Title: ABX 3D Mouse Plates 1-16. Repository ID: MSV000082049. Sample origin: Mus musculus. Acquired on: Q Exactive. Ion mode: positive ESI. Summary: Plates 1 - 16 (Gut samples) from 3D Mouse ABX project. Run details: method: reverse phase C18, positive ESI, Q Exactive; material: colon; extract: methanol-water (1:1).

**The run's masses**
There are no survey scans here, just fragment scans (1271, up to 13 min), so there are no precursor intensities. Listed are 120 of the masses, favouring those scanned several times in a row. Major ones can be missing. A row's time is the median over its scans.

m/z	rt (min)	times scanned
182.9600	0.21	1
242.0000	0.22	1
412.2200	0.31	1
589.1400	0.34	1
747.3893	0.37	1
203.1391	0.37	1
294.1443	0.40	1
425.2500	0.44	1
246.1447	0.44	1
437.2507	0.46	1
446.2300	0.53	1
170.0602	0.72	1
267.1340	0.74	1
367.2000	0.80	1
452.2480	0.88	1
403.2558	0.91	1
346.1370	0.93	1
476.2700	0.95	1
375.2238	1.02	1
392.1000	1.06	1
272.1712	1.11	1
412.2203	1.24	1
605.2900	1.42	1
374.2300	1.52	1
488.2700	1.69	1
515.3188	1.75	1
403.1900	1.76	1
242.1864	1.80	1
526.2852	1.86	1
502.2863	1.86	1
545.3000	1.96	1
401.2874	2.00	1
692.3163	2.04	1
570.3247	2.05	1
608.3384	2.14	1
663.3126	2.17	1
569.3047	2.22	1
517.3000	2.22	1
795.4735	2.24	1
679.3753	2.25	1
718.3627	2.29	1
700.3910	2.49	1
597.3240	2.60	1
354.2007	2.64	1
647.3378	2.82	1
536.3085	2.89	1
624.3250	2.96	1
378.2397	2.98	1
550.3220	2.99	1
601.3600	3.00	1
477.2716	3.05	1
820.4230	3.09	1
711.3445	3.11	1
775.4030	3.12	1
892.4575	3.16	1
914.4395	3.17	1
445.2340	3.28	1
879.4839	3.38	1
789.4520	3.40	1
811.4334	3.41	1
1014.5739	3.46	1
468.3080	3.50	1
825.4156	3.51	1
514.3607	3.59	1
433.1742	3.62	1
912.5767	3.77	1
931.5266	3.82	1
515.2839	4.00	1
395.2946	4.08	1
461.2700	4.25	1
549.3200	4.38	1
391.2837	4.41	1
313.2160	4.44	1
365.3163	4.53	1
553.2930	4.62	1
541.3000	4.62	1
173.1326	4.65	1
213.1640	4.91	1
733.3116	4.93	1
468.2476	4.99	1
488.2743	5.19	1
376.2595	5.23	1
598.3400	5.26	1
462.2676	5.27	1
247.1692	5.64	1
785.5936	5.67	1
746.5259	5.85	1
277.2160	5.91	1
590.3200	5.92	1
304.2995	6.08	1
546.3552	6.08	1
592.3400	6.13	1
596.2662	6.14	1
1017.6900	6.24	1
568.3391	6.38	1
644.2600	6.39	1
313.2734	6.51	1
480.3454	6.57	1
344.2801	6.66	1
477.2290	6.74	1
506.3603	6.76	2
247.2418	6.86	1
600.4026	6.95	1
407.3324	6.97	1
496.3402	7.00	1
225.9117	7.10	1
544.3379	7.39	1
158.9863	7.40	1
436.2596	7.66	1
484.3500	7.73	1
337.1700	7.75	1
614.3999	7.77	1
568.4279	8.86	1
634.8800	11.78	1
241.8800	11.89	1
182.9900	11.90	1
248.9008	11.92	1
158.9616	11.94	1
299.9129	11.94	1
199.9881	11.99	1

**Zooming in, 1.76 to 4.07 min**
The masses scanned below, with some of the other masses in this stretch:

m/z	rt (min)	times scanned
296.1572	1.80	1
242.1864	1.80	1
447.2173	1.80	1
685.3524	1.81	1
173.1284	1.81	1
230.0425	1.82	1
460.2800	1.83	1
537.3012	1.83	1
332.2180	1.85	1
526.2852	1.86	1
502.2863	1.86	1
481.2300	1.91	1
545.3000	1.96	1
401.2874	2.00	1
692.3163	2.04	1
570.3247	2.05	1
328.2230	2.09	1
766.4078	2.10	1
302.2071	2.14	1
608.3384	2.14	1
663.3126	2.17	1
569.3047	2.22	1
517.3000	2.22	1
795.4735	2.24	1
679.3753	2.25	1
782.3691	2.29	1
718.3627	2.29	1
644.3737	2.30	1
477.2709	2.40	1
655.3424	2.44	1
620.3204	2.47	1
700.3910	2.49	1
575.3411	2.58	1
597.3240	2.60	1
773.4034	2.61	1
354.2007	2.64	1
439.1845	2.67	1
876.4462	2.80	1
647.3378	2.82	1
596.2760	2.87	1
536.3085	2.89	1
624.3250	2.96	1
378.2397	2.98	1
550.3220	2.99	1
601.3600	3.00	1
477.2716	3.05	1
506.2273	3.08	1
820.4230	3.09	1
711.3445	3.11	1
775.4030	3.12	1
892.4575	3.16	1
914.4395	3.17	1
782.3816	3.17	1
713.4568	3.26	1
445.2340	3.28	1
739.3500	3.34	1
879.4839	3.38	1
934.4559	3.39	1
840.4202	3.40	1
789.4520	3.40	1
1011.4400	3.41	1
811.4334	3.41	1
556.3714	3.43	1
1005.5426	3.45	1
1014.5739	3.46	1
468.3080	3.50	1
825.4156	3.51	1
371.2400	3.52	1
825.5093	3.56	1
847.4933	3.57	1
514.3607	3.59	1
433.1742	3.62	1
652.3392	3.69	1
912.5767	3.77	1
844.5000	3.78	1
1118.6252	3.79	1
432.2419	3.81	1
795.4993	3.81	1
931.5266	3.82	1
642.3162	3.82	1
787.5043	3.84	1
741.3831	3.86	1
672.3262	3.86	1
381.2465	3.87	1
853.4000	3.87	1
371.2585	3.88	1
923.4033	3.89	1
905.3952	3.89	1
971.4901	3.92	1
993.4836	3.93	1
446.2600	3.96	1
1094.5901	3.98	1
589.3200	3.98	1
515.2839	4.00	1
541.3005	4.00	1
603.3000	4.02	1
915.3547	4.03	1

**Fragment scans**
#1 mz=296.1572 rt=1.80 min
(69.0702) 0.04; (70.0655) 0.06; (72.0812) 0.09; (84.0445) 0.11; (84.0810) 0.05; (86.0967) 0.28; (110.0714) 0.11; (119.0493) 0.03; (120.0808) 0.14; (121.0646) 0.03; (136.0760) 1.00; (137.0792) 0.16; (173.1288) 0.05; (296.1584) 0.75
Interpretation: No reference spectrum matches. No formula scored well. By mass alone: 110.0714 C5H8N3+, 86.0967 C5H12N+, 84.0810 C5H10N+, 84.0445 C4H6NO+, 72.0812 C4H10N+, 70.0655 C4H8N+. Possible markers: 86.0967 (leucine or isoleucine immonium).

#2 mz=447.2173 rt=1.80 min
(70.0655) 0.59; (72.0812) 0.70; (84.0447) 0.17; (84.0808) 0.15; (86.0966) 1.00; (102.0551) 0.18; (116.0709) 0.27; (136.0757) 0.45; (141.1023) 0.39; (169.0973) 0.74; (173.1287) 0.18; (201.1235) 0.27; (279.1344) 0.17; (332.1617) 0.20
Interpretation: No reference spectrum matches. Tentative formulas, best first: C20H35N2O7S+ 0.12. By mass alone: 116.0709 C5H10NO2+, 102.0551 C4H8NO2+, 86.0966 C5H12N+, 84.0808 C5H10N+, 84.0447 C4H6NO+, 72.0812 C4H10N+, 70.0655 C4H8N+. Possible markers: 86.0966 (leucine or isoleucine immonium), 84.0447 (glutamate or glutamine fragment), 70.0655 (proline immonium).

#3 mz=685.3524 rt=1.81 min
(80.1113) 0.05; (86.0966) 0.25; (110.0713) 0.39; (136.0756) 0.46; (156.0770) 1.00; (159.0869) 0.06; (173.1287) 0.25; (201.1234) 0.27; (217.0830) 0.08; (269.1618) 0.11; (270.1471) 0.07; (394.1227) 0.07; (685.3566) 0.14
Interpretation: C29H49N8O11+; most likely C29H48N8O11 as [M+H]+. No structure assigned. (p = 0.77).
Assigned peaks:
86.0966: C5H12N+
110.0713: C5H8N3+
136.0756: C8H10NO+
156.0770: C6H10N3O2+
173.1287: C8H17N2O2+
201.1234: C9H17N2O3+
269.1618: C12H21N4O3+
270.1471: C13H16N7+
685.3566: C29H49N8O11+ precursor

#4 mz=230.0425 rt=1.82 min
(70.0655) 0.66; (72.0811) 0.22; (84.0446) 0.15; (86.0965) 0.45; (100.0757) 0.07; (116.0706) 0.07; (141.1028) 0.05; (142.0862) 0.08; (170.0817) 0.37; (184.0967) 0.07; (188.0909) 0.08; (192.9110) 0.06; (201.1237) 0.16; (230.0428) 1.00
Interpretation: Composition C10H9NNaO4+; not identified further. This ion alone may not settle the call.

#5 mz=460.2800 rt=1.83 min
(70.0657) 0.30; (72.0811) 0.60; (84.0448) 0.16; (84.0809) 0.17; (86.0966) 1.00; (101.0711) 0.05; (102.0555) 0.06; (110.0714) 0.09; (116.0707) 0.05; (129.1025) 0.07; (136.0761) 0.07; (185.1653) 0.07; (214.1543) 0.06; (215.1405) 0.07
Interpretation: C20H38N5O7+; most likely C20H37N5O7 as [M+H]+. No structure assigned. (p = 0.88).
Assigned peaks:
70.0657: C4H8N+
72.0811: C4H10N+
84.0448: C4H6NO+
84.0809: C5H10N+
86.0966: C5H12N+
101.0711: C4H9N2O+
102.0555: C4H8NO2+
110.0714: C5H8N3+
116.0707: C5H10NO2+
129.1025: C6H13N2O+
136.0761: C8H10NO+
185.1653: C10H21N2O+
214.1543: C10H20N3O2+
215.1405: C10H19N2O3+

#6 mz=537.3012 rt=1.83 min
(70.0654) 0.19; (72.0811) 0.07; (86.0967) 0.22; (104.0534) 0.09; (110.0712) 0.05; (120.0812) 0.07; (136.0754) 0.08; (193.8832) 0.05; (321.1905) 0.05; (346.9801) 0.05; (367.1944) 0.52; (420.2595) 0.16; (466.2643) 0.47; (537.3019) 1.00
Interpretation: C23H42N6NaO7+; most likely C23H42N6O7 as [M+Na]+. No structure assigned. This scan alone may not settle the call. (p = 0.86).
Assigned peaks:
70.0654: C4H8N+
72.0811: C4H10N+
86.0967: C5H12N+
110.0712: C5H8N3+
120.0812: C8H10N+
136.0754: C8H10NO+
466.2643: C20H37N5NaO6+ (C3H5NO lost)
537.3019: C23H42N6NaO7+ precursor

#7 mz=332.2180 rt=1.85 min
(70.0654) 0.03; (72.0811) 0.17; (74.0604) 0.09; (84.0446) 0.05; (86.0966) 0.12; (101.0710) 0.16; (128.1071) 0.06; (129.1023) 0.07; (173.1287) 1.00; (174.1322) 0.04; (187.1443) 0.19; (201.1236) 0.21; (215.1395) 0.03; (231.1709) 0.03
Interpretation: C15H30N3O5+; most likely C15H29N3O5 as [M+H]+. No structure assigned. (p = 0.99). Class: Carboxylic acids and derivatives.
Assigned peaks:
72.0811: C4H10N+
74.0604: C3H8NO+
84.0446: C4H6NO+
86.0966: C5H12N+
101.0710: C4H9N2O+
128.1071: C7H14NO+
129.1023: C6H13N2O+
173.1287: C8H17N2O2+
187.1443: C9H19N2O2+
201.1236: C9H17N2O3+
Chance of each structure for C15H29N3O5 [M+H]+:
Thr-Val-Ile, CCC(C)C(NC(=O)C(NC(=O)C(N)C(C)O)C(C)C)C(=O)O: 0.19
Thr-Val-Leu, CC(C)CC(NC(=O)C(NC(=O)C(N)C(C)O)C(C)C)C(=O)O: 0.17
none of these: 0.64

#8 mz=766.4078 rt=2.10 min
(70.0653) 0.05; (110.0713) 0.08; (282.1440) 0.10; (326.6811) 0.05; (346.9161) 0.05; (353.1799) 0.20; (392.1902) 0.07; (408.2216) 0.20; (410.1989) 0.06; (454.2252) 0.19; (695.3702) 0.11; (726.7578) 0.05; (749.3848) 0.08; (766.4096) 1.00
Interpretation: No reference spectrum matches. No formula scored well. Mass differences fit NH3 to 749.3848. By mass alone: 110.0713 C5H8N3+, 70.0653 C4H8N+. Possible markers: 110.0713 (histidine immonium), 70.0653 (proline immonium).

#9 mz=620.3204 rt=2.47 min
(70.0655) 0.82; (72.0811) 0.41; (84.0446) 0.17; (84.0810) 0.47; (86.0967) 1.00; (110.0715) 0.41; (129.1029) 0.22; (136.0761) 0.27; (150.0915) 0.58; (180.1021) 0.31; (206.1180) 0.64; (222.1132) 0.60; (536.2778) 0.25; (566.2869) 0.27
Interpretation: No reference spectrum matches. No formula scored well. By mass alone: 136.0761 C8H10NO+, 129.1029 C6H13N2O+, 110.0715 C5H8N3+, 86.0967 C5H12N+, 84.0810 C5H10N+, 84.0446 C4H6NO+, 72.0811 C4H10N+, 70.0655 C4H8N+. Possible markers: 136.0761 (tyrosine immonium), 110.0715 (histidine immonium), 86.0967 (leucine or isoleucine immonium).

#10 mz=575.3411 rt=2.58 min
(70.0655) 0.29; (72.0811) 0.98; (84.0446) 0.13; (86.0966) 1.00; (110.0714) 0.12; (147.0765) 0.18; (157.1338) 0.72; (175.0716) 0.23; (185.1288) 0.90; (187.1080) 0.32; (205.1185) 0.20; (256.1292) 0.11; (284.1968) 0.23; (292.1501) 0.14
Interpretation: C25H47N6O9+; most likely C25H46N6O9 as [M+H]+. No structure assigned. (p = 0.95). Class: Polypeptides.
Assigned peaks:
70.0655: C4H8N+
72.0811: C4H10N+
84.0446: C4H6NO+
86.0966: C5H12N+
110.0714: C5H8N3+
147.0765: C5H11N2O3+
157.1338: C8H17N2O+
175.0716: C6H11N2O4+
185.1288: C9H17N2O2+
187.1080: C8H15N2O3+
205.1185: C8H17N2O4+
256.1292: C11H18N3O4+
284.1968: C14H26N3O3+
292.1501: C11H22N3O6+
Chance of each structure for C25H46N6O9 [M+H]+:
CC(C)CC(NC(=O)C(C)N)C(=O)NC(C(=O)NC(CO)C(=O)NC(CO)C(=O)NC(C(=O)O)C(C)C)C(C)C (in silico): 0.15
none of these: 0.85

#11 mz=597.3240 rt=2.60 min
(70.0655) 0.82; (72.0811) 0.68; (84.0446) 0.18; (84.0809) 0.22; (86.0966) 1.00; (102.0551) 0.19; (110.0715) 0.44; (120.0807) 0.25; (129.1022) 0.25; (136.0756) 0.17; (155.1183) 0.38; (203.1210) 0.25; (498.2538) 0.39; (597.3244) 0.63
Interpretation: Comes out with scan 10, and together they fit one molecule, C25H46N6O9, as [M+H]+ there and [M+Na]+ here. Going by this scan only: Composition C27H45N6O9+; not identified further. This ion alone may not settle the call. (p = 0.91).
Assigned peaks:
70.0655: C4H8N+
72.0811: C4H10N+
84.0446: C4H6NO+
84.0809: C5H10N+
86.0966: C5H12N+
102.0551: C4H8NO2+
110.0715: C5H8N3+
120.0807: C8H10N+
129.1022: C6H13N2O+
136.0756: C8H10NO+
155.1183: C8H15N2O+
597.3244: C27H45N6O9+ precursor

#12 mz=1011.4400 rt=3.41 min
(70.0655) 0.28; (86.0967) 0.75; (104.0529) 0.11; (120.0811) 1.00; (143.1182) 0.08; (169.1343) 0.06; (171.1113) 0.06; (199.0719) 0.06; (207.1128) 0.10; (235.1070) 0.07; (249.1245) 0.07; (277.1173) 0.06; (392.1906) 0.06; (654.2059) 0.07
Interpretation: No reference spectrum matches. No formula scored well. By mass alone: 169.1343 C9H17N2O+, 143.1182 C7H15N2O+, 120.0811 C8H10N+, 86.0967 C5H12N+, 70.0655 C4H8N+. Possible markers: 120.0811 (phenylalanine immonium), 86.0967 (leucine or isoleucine immonium), 70.0655 (proline immonium).

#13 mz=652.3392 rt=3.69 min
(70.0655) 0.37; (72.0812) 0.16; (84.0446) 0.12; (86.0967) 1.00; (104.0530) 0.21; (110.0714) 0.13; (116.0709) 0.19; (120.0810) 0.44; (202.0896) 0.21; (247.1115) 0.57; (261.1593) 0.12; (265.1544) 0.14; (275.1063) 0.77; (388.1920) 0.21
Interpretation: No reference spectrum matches. No formula scored well. By mass alone: 120.0810 C8H10N+, 116.0709 C5H10NO2+, 110.0714 C5H8N3+, 86.0967 C5H12N+, 84.0446 C4H6NO+, 72.0812 C4H10N+, 70.0655 C4H8N+. Possible markers: 120.0810 (phenylalanine immonium), 86.0967 (leucine or isoleucine immonium), 70.0655 (proline immonium).

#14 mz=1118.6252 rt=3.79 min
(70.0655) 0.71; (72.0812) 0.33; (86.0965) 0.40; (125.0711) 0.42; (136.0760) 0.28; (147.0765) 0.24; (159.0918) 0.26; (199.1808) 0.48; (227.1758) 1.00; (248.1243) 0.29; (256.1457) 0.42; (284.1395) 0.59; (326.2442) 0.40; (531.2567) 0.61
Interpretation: C56H84N11O13+; most likely C56H83N11O13 as [M+H]+. No structure assigned. (p = 0.74). Class: Polypeptides.
Assigned peaks:
70.0655: C4H8N+
72.0812: C4H10N+
86.0965: C5H12N+
125.0711: C6H9N2O+
136.0760: C8H10NO+
147.0765: C5H11N2O3+
159.0918: C10H11N2+
199.1808: C11H23N2O+
227.1758: C12H23N2O2+
248.1243: C9H18N3O5+
256.1457: C15H18N3O+
284.1395: C16H18N3O2+
326.2442: C17H32N3O3+
Chance of each structure for C56H83N11O13 [M+H]+:
CC(C)CC(N)C(=O)NC(CC(C)C)C(=O)NC(C(=O)NC(C(=O)NC(Cc1ccc(O)cc1)C(=O)N1CCCC1C(=O)NC(Cc1c[nH]c2ccccc12)C(=O)NC(C(=O)NC(CCC(N)=O)C(=O)O)C(C)O)C(C)C)C(C)C (in silico): 0.16
none of these: 0.84

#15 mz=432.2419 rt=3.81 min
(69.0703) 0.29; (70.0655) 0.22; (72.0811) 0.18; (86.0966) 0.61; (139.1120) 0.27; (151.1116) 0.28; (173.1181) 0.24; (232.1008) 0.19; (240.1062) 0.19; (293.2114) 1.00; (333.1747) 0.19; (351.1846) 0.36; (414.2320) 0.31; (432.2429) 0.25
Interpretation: Tentative composition C21H38NO6S+. This scan alone may not settle the call. (p = 0.72).
Assigned peaks:
69.0703: C5H9+
70.0655: C4H8N+
72.0811: C4H10N+
86.0966: C5H12N+
139.1120: C9H15O+
151.1116: C10H15O+
173.1181: C9H17O3+
232.1008: C10H18NO3S+
240.1062: C12H18NO2S+
293.2114: C18H29O3+
333.1747: C16H29O5S+ (C5H9NO lost)
351.1846: C16H31O6S+ (C5H7N lost)
414.2320: C21H36NO5S+ (H2O lost)
432.2429: C21H38NO6S+ precursor

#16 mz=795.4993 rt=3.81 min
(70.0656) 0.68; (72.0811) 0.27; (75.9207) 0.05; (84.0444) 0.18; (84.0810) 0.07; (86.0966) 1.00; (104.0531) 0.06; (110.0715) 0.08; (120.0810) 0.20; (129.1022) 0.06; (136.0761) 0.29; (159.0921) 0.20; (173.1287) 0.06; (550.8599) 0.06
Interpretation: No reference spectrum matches. No formula scored well. By mass alone: 159.0921 C10H11N2+, 136.0761 C8H10NO+, 120.0810 C8H10N+, 110.0715 C5H8N3+, 86.0966 C5H12N+, 84.0810 C5H10N+, 84.0444 C4H6NO+, 72.0811 C4H10N+, 70.0656 C4H8N+. Possible markers: 159.0921 (tryptophan immonium), 136.0761 (tyrosine immonium), 120.0810 (phenylalanine immonium).

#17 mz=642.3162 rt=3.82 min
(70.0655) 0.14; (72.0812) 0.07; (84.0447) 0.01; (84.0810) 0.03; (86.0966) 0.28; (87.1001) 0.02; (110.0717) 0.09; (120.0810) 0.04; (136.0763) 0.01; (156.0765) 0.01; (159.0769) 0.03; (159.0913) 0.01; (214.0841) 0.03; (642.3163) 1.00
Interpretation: Tentative composition C35H45N3NaO7+. This ion alone may not settle the call. (p = 0.58).
Assigned peaks:
70.0655: C4H8N+
72.0812: C4H10N+
84.0447: C4H6NO+
84.0810: C5H10N+
86.0966: C5H12N+
110.0717: C5H8N3+
120.0810: C8H10N+
136.0763: C8H10NO+
159.0769: C6H11N2O3+
159.0913: C10H11N2+
214.0841: C11H13NNaO2+
642.3163: C35H45N3NaO7+ precursor

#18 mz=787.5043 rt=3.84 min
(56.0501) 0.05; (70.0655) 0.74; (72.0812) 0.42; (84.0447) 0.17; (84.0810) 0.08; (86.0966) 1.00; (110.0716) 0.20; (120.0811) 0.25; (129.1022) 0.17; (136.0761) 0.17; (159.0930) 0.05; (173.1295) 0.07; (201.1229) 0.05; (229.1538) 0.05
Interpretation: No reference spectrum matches. No formula scored well. By mass alone: 136.0761 C8H10NO+, 120.0811 C8H10N+, 86.0966 C5H12N+, 84.0810 C5H10N+, 84.0447 C4H6NO+, 72.0812 C4H10N+, 70.0655 C4H8N+, 56.0501 C3H6N+. Possible markers: 136.0761 (tyrosine immonium), 120.0811 (phenylalanine immonium), 86.0966 (leucine or isoleucine immonium).

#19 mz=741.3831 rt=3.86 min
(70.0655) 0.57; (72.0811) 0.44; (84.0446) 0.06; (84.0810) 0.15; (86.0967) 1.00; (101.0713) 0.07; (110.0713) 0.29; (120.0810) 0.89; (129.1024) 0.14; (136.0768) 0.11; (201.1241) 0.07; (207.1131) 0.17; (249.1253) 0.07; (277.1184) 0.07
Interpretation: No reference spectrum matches. No formula scored well. By mass alone: 129.1024 C6H13N2O+, 120.0810 C8H10N+, 110.0713 C5H8N3+, 101.0713 C4H9N2O+, 86.0967 C5H12N+, 84.0810 C5H10N+, 84.0446 C4H6NO+, 72.0811 C4H10N+, 70.0655 C4H8N+. Possible markers: 120.0810 (phenylalanine immonium), 110.0713 (histidine immonium), 86.0967 (leucine or isoleucine immonium).

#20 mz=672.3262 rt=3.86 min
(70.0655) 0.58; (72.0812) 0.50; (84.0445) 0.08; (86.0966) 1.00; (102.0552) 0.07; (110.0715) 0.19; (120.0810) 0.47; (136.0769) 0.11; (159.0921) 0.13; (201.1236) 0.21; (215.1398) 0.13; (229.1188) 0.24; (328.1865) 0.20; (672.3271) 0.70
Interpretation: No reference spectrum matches. No formula scored well. By mass alone: 159.0921 C10H11N2+, 120.0810 C8H10N+, 110.0715 C5H8N3+, 102.0552 C4H8NO2+, 86.0966 C5H12N+, 84.0445 C4H6NO+, 72.0812 C4H10N+, 70.0655 C4H8N+. Possible markers: 120.0810 (phenylalanine immonium), 110.0715 (histidine immonium), 86.0966 (leucine or isoleucine immonium).

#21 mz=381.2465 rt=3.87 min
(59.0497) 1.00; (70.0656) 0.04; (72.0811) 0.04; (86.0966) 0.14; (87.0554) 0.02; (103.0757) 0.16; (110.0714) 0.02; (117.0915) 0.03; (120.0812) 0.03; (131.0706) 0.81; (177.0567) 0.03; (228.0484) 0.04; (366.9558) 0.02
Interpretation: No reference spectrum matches. No formula scored well. By mass alone: 131.0706 C6H11O3+, 103.0757 C5H11O2+, 86.0966 C5H12N+, 59.0497 C3H7O+.

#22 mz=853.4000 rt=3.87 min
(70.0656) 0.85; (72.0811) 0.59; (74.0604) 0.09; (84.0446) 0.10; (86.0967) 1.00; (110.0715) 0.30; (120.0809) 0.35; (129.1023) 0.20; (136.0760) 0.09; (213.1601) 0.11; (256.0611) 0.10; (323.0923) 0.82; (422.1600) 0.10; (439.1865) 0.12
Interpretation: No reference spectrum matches. No formula scored well. By mass alone: 136.0760 C8H10NO+, 120.0809 C8H10N+, 110.0715 C5H8N3+, 86.0967 C5H12N+, 84.0446 C4H6NO+, 74.0604 C3H8NO+, 72.0811 C4H10N+, 70.0656 C4H8N+. Possible markers: 120.0809 (phenylalanine immonium), 110.0715 (histidine immonium), 86.0967 (leucine or isoleucine immonium).

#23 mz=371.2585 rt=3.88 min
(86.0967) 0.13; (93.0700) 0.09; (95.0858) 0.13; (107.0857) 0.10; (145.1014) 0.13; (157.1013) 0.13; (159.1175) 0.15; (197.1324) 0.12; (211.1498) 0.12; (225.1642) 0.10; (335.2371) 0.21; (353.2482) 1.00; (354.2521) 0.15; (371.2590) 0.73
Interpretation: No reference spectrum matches. No formula scored well. Mass differences fit H2O to 353.2482, 2 H2O to 335.2371. By mass alone: 159.1175 C12H15+, 157.1013 C12H13+, 145.1014 C11H13+, 107.0857 C8H11+, 95.0858 C7H11+, 93.0700 C7H9+, 86.0967 C5H12N+.

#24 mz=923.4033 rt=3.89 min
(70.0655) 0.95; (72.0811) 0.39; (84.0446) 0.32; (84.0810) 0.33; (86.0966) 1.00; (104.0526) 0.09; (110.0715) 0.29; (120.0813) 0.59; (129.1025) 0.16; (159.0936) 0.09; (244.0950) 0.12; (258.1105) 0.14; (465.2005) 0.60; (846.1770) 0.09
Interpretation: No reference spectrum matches. No formula scored well. By mass alone: 129.1025 C6H13N2O+, 120.0813 C8H10N+, 110.0715 C5H8N3+, 86.0966 C5H12N+, 84.0810 C5H10N+, 84.0446 C4H6NO+, 72.0811 C4H10N+, 70.0655 C4H8N+. Possible markers: 120.0813 (phenylalanine immonium), 110.0715 (histidine immonium), 86.0966 (leucine or isoleucine immonium).

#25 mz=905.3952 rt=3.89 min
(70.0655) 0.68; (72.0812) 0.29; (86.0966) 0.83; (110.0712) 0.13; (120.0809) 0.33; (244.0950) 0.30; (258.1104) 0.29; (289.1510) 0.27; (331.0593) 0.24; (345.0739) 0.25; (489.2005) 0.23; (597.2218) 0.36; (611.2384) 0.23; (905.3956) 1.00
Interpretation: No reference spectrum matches. No formula scored well. By mass alone: 120.0809 C8H10N+, 110.0712 C5H8N3+, 86.0966 C5H12N+, 72.0812 C4H10N+, 70.0655 C4H8N+. Possible markers: 120.0809 (phenylalanine immonium), 110.0712 (histidine immonium), 86.0966 (leucine or isoleucine immonium).

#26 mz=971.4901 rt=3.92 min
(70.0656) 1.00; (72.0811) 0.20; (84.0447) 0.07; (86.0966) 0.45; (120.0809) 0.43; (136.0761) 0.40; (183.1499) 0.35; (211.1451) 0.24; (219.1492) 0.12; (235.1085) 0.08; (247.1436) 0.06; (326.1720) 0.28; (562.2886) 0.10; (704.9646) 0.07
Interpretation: C50H67N8O12+; most likely C50H66N8O12 as [M+H]+. No structure assigned. (p = 0.82).
Assigned peaks:
70.0656: C4H8N+
72.0811: C4H10N+
84.0447: C4H6NO+
86.0966: C5H12N+
120.0809: C8H10N+
136.0761: C8H10NO+
183.1499: C10H19N2O+
211.1451: C11H19N2O2+
219.1492: C13H19N2O+
235.1085: C12H15N2O3+
247.1436: C14H19N2O2+

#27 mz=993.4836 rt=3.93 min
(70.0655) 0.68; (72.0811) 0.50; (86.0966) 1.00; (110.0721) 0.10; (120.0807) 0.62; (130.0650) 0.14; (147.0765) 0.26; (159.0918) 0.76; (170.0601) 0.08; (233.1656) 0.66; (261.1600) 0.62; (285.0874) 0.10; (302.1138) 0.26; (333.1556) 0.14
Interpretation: Tentative composition C51H65N10O11+. (p = 0.56).
Assigned peaks:
70.0655: C4H8N+
72.0811: C4H10N+
86.0966: C5H12N+
110.0721: C5H8N3+
120.0807: C8H10N+
130.0650: C9H8N+
147.0765: C5H11N2O3+
159.0918: C10H11N2+
170.0601: C11H8NO+
233.1656: C14H21N2O+
261.1600: C15H21N2O2+

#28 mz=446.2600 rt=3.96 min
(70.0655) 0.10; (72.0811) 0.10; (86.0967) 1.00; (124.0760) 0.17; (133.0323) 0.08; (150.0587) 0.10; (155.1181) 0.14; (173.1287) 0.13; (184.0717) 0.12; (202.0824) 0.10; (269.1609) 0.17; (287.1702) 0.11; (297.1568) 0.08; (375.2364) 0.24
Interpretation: C19H36N5O7+; most likely C19H35N5O7 as [M+H]+. No structure assigned. (p = 0.89). Class: Polypeptides.
Assigned peaks:
70.0655: C4H8N+
72.0811: C4H10N+
86.0967: C5H12N+
124.0760: C7H10NO+
155.1181: C8H15N2O+
173.1287: C8H17N2O2+
184.0717: C7H10N3O3+
202.0824: C7H12N3O4+
297.1568: C13H21N4O4+

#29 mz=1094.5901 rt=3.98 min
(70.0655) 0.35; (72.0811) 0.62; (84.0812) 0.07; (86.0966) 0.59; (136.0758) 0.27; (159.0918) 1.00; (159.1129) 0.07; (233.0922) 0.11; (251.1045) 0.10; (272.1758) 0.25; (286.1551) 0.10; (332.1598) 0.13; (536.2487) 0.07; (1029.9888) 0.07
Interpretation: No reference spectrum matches. No formula scored well. By mass alone: 159.0918 C10H11N2+, 86.0966 C5H12N+, 84.0812 C5H10N+, 72.0811 C4H10N+, 70.0655 C4H8N+. Possible markers: 159.0918 (tryptophan immonium), 86.0966 (leucine or isoleucine immonium), 70.0655 (proline immonium).

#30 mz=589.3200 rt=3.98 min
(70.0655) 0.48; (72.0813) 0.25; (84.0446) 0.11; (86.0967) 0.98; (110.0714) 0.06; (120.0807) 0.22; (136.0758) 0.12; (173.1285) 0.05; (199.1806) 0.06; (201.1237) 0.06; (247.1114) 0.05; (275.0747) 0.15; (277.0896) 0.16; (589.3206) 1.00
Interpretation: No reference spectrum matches. Tentative formulas, best first: C25H45N6O10+ 0.15. By mass alone: 120.0807 C8H10N+, 110.0714 C5H8N3+, 86.0967 C5H12N+, 84.0446 C4H6NO+, 72.0813 C4H10N+, 70.0655 C4H8N+. Possible markers: 120.0807 (phenylalanine immonium), 86.0967 (leucine or isoleucine immonium), 70.0655 (proline immonium).

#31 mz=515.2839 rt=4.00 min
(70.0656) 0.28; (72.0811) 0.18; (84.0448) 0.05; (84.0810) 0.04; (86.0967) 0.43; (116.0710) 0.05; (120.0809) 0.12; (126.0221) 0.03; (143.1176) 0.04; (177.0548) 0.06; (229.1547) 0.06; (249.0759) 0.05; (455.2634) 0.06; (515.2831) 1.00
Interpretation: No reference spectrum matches. No formula scored well. Mass differences fit C2H4O2 to 455.2634. By mass alone: 120.0809 C8H10N+, 116.0710 C5H10NO2+, 86.0967 C5H12N+, 84.0810 C5H10N+, 84.0448 C4H6NO+, 72.0811 C4H10N+, 70.0656 C4H8N+. Possible markers: 120.0809 (phenylalanine immonium), 86.0967 (leucine or isoleucine immonium), 70.0656 (proline immonium).

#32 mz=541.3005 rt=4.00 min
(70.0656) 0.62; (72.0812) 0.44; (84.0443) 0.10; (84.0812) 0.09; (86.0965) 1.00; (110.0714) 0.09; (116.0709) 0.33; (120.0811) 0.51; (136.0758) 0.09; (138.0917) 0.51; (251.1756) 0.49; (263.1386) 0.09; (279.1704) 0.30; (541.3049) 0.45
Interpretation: Tentative composition C29H41N4O6+. This scan alone may not settle the call. (p = 0.71).
Assigned peaks:
70.0656: C4H8N+
72.0812: C4H10N+
84.0443: C4H6NO+
84.0812: C5H10N+
86.0965: C5H12N+
110.0714: C5H8N3+
116.0709: C5H10NO2+
120.0811: C8H10N+
136.0758: C8H10NO+
138.0917: C8H12NO+
251.1756: C14H23N2O2+
263.1386: C14H19N2O3+
279.1704: C15H23N2O3+
541.3049: C29H41N4O6+ precursor

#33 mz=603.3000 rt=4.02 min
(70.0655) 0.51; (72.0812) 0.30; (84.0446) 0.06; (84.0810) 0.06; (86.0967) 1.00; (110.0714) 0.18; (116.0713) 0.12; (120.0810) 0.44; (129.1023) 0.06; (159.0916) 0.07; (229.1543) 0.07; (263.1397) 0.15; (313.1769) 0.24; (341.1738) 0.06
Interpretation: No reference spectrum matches. No formula scored well. By mass alone: 159.0916 C10H11N2+, 120.0810 C8H10N+, 116.0713 C5H10NO2+, 110.0714 C5H8N3+, 86.0967 C5H12N+, 84.0810 C5H10N+, 84.0446 C4H6NO+, 72.0812 C4H10N+, 70.0655 C4H8N+. Possible markers: 120.0810 (phenylalanine immonium), 110.0714 (histidine immonium), 86.0967 (leucine or isoleucine immonium).

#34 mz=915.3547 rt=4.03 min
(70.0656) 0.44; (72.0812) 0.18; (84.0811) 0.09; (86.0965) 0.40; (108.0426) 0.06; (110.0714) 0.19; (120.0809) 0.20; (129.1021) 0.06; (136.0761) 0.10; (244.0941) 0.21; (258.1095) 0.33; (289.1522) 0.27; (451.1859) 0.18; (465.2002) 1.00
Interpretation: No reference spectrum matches. No formula scored well. By mass alone: 136.0761 C8H10NO+, 120.0809 C8H10N+, 110.0714 C5H8N3+, 86.0965 C5H12N+, 84.0811 C5H10N+, 72.0812 C4H10N+, 70.0656 C4H8N+. Possible markers: 120.0809 (phenylalanine immonium), 110.0714 (histidine immonium), 86.0965 (leucine or isoleucine immonium).

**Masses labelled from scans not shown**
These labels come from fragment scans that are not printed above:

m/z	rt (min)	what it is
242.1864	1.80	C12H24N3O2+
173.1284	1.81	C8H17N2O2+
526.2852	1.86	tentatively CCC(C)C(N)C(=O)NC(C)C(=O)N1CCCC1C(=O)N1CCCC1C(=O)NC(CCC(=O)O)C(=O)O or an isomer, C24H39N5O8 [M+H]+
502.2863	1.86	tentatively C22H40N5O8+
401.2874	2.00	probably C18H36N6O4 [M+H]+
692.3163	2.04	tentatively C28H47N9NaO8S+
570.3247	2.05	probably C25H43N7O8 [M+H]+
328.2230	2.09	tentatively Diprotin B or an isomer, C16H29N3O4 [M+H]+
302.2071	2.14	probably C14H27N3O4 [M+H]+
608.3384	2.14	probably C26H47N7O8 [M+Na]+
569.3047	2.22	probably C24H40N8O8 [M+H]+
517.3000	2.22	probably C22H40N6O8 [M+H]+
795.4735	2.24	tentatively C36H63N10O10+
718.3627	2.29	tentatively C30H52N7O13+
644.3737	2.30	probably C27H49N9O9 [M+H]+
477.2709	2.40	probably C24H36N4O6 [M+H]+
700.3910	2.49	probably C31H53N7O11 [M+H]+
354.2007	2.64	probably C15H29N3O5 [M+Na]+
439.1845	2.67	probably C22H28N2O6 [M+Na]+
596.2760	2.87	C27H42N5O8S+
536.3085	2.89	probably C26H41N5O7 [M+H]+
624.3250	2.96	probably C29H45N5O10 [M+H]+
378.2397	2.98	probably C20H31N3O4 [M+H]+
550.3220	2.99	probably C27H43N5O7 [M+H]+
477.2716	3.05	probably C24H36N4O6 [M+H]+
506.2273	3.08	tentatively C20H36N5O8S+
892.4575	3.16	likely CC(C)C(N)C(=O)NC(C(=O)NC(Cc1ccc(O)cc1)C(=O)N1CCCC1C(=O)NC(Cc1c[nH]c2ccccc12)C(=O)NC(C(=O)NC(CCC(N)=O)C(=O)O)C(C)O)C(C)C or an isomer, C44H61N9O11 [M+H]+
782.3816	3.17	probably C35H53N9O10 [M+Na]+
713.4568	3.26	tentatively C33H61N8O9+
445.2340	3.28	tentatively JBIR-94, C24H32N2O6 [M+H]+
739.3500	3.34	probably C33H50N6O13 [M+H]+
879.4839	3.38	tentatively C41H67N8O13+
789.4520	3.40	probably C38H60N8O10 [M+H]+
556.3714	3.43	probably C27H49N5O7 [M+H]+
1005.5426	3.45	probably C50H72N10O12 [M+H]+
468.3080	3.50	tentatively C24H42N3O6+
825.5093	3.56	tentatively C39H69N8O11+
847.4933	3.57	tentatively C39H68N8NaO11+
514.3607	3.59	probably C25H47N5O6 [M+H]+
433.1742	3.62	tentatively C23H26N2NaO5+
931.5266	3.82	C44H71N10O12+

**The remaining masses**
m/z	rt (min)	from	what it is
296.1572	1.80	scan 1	unknown
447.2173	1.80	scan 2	unknown
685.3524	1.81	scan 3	probably C29H48N8O11 [M+H]+
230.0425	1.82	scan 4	probably C10H9NNaO4+
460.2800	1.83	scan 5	probably C20H37N5O7 [M+H]+
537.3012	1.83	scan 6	probably C23H42N6O7 [M+Na]+
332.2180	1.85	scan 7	probably C15H29N3O5 [M+H]+
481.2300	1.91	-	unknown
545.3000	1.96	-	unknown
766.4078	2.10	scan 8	unknown
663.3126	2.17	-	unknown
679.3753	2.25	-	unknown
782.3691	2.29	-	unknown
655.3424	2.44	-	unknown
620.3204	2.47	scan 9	unknown
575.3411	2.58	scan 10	probably C25H46N6O9 [M+H]+
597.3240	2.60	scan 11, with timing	probably C27H45N6O9+, though it may just be [M+Na]+ of the molecule that gives 575.3411 (C25H46N6O9)
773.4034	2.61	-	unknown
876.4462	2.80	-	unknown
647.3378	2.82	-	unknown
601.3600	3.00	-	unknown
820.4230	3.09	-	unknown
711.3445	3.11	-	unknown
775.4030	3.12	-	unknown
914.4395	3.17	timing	probably [M+Na]+ of the molecule that gives 892.4575 (C44H61N9O11)
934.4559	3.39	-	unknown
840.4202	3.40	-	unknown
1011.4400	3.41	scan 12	unknown
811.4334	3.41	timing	probably [M+Na]+ of the molecule that gives 789.4520 (C38H60N8O10)
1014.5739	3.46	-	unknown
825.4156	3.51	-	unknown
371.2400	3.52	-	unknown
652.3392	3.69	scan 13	unknown
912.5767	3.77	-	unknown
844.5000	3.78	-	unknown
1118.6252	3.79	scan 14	probably C56H83N11O13 [M+H]+
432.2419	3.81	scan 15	tentatively C21H38NO6S+
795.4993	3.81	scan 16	unknown
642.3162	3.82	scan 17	tentatively C35H45N3NaO7+
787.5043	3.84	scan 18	unknown
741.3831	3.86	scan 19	unknown
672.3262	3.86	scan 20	unknown
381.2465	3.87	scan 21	unknown
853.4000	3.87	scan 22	unknown
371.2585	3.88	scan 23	unknown
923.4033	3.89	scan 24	unknown
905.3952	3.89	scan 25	unknown
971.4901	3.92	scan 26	probably C50H66N8O12 [M+H]+
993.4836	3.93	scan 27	tentatively C51H65N10O11+
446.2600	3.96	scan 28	probably C19H35N5O7 [M+H]+
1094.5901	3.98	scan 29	unknown
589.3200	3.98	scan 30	unknown
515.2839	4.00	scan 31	unknown
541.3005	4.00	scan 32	tentatively C29H41N4O6+
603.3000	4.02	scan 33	unknown
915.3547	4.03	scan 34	unknown

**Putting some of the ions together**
- At 3.16 min, 2 masses probably come from one molecule, likely CC(C)C(N)C(=O)NC(C(=O)NC(Cc1ccc(O)cc1)C(=O)N1CCCC1C(=O)NC(Cc1c[nH]c2ccccc12)C(=O)NC(C(=O)NC(CCC(N)=O)C(=O)O)C(C)O)C(C)C or an isomer (C44H61N9O11): 892.4575 [M+H]+ and 914.4395 [M+Na]+.
- At 3.40 min, 2 masses probably come from one molecule, C38H60N8O10: 789.4520 [M+H]+ and 811.4334 [M+Na]+.